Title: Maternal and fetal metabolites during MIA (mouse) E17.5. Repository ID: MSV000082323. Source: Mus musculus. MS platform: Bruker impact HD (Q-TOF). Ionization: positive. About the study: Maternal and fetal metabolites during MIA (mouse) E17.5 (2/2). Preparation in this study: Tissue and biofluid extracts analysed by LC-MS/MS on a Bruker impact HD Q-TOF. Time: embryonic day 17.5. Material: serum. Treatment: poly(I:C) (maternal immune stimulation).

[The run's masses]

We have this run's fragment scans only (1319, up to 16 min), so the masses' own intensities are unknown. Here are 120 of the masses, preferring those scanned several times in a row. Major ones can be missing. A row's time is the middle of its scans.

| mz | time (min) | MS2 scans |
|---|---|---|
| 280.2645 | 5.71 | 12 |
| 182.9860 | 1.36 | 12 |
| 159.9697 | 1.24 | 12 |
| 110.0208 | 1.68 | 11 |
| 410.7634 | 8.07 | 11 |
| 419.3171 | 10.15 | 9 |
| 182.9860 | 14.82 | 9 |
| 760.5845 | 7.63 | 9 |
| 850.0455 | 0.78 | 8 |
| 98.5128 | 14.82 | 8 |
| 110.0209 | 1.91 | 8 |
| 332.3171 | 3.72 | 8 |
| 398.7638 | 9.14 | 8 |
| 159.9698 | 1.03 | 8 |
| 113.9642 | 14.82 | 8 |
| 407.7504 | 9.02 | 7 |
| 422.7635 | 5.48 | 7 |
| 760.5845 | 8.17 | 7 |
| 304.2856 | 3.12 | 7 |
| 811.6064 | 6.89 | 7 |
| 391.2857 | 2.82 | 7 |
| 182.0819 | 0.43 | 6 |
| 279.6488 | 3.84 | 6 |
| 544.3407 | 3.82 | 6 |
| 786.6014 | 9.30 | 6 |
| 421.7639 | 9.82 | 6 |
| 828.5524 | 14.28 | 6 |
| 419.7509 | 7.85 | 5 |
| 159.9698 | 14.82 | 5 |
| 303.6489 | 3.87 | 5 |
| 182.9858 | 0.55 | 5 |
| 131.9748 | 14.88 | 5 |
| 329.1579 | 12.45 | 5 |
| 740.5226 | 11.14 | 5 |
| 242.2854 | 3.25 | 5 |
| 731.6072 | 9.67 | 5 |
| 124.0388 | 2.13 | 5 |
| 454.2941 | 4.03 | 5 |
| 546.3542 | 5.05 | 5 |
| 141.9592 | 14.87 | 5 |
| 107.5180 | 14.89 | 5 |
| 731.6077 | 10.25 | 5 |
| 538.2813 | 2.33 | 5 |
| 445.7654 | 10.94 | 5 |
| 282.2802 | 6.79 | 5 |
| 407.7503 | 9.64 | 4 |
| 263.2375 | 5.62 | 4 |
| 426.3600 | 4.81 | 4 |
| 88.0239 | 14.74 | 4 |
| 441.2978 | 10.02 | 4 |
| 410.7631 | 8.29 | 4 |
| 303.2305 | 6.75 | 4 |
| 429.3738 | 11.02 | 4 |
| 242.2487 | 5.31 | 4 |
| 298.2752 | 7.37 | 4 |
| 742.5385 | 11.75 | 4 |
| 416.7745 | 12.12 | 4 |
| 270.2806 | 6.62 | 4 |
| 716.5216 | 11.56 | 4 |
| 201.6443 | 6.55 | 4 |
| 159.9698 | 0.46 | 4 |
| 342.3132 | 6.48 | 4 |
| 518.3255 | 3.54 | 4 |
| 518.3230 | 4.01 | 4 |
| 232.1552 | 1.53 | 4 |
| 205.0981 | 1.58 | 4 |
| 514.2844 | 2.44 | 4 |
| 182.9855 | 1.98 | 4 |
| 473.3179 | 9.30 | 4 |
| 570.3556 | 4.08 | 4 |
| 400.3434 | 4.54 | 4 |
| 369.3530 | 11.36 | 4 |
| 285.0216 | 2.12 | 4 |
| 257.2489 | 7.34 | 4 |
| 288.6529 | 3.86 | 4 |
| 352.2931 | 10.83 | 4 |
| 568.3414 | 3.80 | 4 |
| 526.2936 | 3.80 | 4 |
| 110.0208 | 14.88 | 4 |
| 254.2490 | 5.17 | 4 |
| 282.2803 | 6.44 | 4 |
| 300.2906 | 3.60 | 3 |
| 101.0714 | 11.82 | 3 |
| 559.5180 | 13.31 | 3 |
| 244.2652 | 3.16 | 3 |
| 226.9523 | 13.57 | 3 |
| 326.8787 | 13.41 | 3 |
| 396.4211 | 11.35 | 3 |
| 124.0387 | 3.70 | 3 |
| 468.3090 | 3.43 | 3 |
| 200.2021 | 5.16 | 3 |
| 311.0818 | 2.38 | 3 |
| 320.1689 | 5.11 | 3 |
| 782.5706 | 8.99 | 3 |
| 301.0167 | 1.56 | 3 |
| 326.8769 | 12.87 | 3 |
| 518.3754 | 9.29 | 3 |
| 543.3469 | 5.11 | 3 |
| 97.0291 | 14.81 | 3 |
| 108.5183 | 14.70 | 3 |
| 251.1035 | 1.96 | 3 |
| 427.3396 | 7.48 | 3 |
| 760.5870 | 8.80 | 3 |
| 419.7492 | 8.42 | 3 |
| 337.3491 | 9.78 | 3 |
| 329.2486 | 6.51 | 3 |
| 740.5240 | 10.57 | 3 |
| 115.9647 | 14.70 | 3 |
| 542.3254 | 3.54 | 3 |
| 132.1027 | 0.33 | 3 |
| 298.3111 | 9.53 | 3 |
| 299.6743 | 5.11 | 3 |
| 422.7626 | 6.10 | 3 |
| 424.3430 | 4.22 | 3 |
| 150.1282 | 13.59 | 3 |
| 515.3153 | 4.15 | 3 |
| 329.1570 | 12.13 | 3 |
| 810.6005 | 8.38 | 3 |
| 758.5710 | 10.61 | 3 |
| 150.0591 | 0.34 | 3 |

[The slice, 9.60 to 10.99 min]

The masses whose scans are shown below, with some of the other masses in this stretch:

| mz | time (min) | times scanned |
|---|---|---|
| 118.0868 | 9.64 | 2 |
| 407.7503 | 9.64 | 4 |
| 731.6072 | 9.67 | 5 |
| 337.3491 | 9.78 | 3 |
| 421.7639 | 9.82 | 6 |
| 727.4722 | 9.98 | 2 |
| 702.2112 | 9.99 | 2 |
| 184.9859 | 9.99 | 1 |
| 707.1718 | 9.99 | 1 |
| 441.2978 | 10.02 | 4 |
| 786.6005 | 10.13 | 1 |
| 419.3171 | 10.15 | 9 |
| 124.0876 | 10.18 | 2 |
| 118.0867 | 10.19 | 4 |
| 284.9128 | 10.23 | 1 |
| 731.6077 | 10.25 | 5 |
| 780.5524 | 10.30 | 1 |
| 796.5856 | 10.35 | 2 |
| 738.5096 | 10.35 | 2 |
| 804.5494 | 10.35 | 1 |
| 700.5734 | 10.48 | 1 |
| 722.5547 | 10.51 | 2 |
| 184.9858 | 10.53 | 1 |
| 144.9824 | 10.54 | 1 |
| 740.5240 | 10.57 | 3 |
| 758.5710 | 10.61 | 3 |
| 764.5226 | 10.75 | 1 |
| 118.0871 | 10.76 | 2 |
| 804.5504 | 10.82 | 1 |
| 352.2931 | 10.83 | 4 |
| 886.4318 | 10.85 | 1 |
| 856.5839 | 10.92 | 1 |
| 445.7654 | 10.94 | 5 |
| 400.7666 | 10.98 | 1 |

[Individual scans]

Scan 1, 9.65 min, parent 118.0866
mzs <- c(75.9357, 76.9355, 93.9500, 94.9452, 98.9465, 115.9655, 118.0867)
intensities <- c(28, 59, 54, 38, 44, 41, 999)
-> Ion formula probably C5H12NO2+.

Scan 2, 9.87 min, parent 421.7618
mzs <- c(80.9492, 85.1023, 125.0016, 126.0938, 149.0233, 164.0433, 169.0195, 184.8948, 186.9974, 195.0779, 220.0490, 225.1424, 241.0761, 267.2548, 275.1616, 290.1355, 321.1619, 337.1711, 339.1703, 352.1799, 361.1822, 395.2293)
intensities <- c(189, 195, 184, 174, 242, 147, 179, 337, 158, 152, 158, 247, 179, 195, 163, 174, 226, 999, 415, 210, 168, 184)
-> Fragments with one fitting formula: 85.1023 C6H13+. No confident formula. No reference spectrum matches.

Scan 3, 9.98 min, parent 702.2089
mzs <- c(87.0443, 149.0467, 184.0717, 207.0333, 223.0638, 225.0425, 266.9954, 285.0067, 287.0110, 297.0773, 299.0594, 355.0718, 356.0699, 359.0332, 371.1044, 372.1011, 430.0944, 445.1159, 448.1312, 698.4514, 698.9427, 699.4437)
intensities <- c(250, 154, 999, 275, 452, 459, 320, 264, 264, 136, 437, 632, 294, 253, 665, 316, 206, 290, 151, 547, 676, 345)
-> Likely siloxane background ion. A better scan would help confirm this. (p = 0.91)

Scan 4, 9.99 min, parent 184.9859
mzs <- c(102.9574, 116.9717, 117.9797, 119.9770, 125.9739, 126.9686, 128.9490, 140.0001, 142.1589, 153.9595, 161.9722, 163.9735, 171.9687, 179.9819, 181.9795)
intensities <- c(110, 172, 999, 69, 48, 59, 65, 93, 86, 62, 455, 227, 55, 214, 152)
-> Likely inorganic or metal-containing ion. (p = 0.80)

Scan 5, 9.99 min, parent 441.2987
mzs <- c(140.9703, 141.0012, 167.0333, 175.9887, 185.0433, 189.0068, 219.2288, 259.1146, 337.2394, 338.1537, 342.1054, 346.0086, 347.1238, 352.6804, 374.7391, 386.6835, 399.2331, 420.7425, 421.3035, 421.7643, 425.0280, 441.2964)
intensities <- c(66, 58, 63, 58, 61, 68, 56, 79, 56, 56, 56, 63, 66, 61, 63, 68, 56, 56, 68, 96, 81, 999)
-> Ion formula C26H42NaO4+; adduct and structure open. Another ion of the same compound would help confirm this.

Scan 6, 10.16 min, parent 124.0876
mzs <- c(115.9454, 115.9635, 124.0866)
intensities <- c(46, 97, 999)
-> Ion formula probably C6H10N3+.

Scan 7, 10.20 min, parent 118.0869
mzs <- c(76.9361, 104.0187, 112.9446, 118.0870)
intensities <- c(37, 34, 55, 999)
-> Ion formula probably C5H12NO2+.

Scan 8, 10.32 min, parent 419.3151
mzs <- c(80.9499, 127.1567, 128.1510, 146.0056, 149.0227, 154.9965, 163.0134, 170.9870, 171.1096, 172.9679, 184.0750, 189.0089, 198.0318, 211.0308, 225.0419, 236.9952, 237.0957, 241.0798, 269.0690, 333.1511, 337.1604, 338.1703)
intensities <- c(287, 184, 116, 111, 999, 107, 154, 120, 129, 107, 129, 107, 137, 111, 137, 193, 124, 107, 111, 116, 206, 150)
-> Ion formula probably C26H43O4+. Much of the strong signal is not assigned to this ion.

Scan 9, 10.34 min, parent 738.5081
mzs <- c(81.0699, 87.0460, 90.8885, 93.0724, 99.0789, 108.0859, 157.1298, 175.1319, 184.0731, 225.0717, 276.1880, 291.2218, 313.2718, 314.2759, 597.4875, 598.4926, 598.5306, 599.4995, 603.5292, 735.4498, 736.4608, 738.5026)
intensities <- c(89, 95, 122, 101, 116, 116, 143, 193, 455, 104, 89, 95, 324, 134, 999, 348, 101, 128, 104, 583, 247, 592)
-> Ion formula probably C41H73NO8P+. (p = 0.89).
Peak assignments: 81.0699 C6H9+; 175.1319 C9H19O3+; 184.0731 C5H15NO4P+; 313.2718 C19H37O3+; 597.4875 C39H65O4+; 738.5026 precursor

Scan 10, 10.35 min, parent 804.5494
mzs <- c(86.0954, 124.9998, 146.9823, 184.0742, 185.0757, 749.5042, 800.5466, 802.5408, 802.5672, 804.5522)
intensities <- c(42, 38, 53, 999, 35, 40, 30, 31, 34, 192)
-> Likely the lipid PC 38:7 (C46H78NO8P, [M+H]+). (p = 0.90).
Peak assignments: 86.0954 C5H12N+; 804.5522 precursor

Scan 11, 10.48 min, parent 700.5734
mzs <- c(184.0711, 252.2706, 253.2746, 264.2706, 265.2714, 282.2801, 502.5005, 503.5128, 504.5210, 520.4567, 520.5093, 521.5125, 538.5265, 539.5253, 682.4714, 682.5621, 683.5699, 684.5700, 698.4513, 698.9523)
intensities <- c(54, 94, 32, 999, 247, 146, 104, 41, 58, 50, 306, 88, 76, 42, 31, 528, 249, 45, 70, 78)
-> HexCer 18:1;O2/16:0, C40H77NO8, [M+H]+; hexosylceramide by its class-specific fragments.
Peak assignments: 252.2706 C17H34N+; 264.2706 C18H34N+; 282.2801 C18H36NO+; 502.5005 C34H64NO+; 520.4567 C29H62NO6+; 520.5093 C34H66NO2+; 682.5621 C40H76NO7+

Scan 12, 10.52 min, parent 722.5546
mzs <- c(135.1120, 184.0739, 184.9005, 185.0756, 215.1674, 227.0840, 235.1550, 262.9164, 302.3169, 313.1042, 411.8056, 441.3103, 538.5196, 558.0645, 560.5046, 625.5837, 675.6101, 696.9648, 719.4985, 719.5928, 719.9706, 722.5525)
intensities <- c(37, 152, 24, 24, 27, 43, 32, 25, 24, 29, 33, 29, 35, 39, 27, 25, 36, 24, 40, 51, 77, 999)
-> Appears at about the same time as scan 11, and the two masses fit one molecule, C40H77NO8, as [M+H]+ there and [M+Na]+ here. Going by this scan only: Precursor loses C6H10O5 to 560.5046. Fragments with one fitting formula: 135.1120 C5H15N2O2+. No confident formula. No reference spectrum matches.

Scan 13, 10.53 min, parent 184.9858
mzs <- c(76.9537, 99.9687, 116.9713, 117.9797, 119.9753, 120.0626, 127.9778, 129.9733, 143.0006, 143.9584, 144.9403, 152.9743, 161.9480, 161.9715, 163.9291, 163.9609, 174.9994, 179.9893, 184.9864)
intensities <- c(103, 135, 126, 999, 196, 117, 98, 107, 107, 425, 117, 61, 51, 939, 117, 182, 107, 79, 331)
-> Likely inorganic or metal-containing ion. (p = 0.80)

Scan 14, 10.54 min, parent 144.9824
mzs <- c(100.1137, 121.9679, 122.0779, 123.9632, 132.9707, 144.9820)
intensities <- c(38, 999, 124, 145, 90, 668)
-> Likely inorganic or metal-containing ion. A better scan would help confirm this. (p = 0.68)

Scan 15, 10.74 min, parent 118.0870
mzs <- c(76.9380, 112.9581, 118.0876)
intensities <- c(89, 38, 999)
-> Ion formula probably C5H12NO2+.

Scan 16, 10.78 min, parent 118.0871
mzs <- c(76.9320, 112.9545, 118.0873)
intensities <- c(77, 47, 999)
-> Ion formula probably C5H12NO2+.

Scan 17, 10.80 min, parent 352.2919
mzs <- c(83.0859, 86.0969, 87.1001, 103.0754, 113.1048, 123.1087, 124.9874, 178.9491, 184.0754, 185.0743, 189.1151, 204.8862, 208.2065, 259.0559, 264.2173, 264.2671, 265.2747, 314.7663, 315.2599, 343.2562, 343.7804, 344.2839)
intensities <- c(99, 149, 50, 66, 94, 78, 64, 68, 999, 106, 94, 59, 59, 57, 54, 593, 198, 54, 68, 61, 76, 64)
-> Fragments with one fitting formula: 86.0969 C5H12N+, 83.0859 C6H11+. No confident formula. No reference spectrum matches.

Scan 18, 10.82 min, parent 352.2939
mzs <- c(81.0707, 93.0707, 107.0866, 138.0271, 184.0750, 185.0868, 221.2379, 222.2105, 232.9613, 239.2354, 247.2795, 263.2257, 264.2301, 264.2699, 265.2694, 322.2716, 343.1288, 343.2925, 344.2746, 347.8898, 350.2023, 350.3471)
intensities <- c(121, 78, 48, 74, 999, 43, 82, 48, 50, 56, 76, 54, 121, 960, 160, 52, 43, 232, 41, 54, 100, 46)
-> Fragments with one fitting formula: 93.0707 C7H9+, 81.0707 C6H9+. No confident formula. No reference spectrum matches.

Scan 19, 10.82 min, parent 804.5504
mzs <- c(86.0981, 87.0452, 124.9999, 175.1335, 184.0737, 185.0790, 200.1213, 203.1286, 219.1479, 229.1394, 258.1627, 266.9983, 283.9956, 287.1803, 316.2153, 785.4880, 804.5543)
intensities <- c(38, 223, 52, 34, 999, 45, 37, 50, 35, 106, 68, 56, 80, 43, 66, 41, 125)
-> Likely the lipid PC 38:7 (C46H78NO8P, [M+H]+). (p = 0.82).
Peak assignments: 87.0452 C4H7O2+; 124.9999 C2H6O4P+; 184.0737 C5H15NO4P+; 203.1286 C10H19O4+; 283.9956 C10H7NO7P+; 287.1803 C22H23+; 804.5543 precursor

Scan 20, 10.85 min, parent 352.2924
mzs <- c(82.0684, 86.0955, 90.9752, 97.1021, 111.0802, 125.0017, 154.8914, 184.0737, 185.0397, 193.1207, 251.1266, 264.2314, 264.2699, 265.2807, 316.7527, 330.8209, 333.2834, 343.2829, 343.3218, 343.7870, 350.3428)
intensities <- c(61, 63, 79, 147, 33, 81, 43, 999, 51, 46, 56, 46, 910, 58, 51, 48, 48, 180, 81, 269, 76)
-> Fragments with one fitting formula: 97.1021 C7H13+, 86.0955 C5H12N+. No confident formula. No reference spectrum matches.

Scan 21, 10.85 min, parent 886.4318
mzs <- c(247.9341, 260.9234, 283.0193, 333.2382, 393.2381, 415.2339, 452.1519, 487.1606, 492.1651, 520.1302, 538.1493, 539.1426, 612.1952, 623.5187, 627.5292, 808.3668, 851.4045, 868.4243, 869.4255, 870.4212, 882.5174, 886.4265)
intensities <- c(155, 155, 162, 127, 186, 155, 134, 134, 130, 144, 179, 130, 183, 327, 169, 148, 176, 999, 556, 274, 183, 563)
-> Precursor loses H2O to 868.4243. No confident formula. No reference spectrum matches.

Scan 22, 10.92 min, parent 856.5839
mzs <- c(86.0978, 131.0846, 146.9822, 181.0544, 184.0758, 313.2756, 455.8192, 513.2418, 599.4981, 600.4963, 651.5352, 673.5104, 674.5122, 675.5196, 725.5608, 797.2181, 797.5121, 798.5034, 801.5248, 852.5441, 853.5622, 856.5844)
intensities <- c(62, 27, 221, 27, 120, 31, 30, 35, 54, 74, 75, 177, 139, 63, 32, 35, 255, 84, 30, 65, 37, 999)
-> A weak lead: PC 40:6, C48H84NO8P, [M+Na]+. (p = 0.65).
Peak assignments: 131.0846 C10H11+; 146.9822 C2H5NaO4P+; 184.0758 C12H10NO+; 313.2756 C19H37O3+; 797.5121 C45H75NaO8P+; 798.5034 C44H74NNaO8P+; 856.5844 precursor

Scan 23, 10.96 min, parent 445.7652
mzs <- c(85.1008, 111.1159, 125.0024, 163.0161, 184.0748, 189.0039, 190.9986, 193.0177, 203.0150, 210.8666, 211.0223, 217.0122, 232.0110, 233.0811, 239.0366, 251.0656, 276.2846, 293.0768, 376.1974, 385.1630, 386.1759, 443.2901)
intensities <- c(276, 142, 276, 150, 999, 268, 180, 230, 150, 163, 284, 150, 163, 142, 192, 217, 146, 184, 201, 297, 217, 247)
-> Fragments with one fitting formula: 111.1159 C8H15+, 85.1008 C6H13+. No confident formula. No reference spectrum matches.

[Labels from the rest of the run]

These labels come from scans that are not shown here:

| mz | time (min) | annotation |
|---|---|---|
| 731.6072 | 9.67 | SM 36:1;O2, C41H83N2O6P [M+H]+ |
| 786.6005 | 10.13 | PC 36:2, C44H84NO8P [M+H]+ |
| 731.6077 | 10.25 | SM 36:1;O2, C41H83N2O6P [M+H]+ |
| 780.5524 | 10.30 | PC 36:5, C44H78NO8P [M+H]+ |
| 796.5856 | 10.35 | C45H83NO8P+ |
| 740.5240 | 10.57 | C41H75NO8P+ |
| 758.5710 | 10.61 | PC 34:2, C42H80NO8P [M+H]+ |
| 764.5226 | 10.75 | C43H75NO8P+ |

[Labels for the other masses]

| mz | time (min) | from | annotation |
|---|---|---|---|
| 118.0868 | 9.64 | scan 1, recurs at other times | tentatively C5H12NO2+ (perhaps background, or a peak's tail) |
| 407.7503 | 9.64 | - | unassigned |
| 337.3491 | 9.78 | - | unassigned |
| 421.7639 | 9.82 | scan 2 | unassigned |
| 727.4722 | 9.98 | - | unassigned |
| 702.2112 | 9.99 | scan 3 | probably a siloxane background ion |
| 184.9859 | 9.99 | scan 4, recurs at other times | probably an inorganic or metal-containing ion (perhaps background, or a peak's tail) |
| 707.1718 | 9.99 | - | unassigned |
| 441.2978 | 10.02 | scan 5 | probably C26H42NaO4+ |
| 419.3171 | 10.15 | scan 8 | tentatively C26H43O4+ (the spectrum may be mixed) |
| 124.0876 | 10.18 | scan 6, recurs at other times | tentatively C6H10N3+ (perhaps background, or a peak's tail) |
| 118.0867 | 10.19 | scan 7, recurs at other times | tentatively C5H12NO2+ (perhaps background, or a peak's tail) |
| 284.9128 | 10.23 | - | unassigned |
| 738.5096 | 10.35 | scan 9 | tentatively C41H73NO8P+ |
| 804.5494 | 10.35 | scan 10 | likely PC 38:7, C46H78NO8P [M+H]+ |
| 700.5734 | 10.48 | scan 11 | HexCer 18:1;O2/16:0, C40H77NO8 [M+H]+ |
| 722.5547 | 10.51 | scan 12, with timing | probably [M+Na]+ of the molecule that gives 700.5734 (HexCer 18:1;O2/16:0) |
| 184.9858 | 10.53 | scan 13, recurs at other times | probably an inorganic or metal-containing ion (perhaps background, or a peak's tail) |
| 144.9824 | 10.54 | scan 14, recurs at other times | probably an inorganic or metal-containing ion (perhaps background, or a peak's tail) |
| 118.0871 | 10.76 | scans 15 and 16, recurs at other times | tentatively C5H12NO2+ (perhaps background, or a peak's tail) |
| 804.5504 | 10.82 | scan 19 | likely PC 38:7, C46H78NO8P [M+H]+ |
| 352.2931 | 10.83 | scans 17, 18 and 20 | unassigned |
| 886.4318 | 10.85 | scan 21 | unassigned |
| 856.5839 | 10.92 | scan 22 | tentatively PC 40:6, C48H84NO8P [M+Na]+ |
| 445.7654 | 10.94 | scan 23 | unassigned |
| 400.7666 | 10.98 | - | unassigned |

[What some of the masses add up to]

- At 10.48 min, 2 masses probably come from one molecule, HexCer 18:1;O2/16:0 (C40H77NO8): 700.5734 [M+H]+ and 722.5547 [M+Na]+.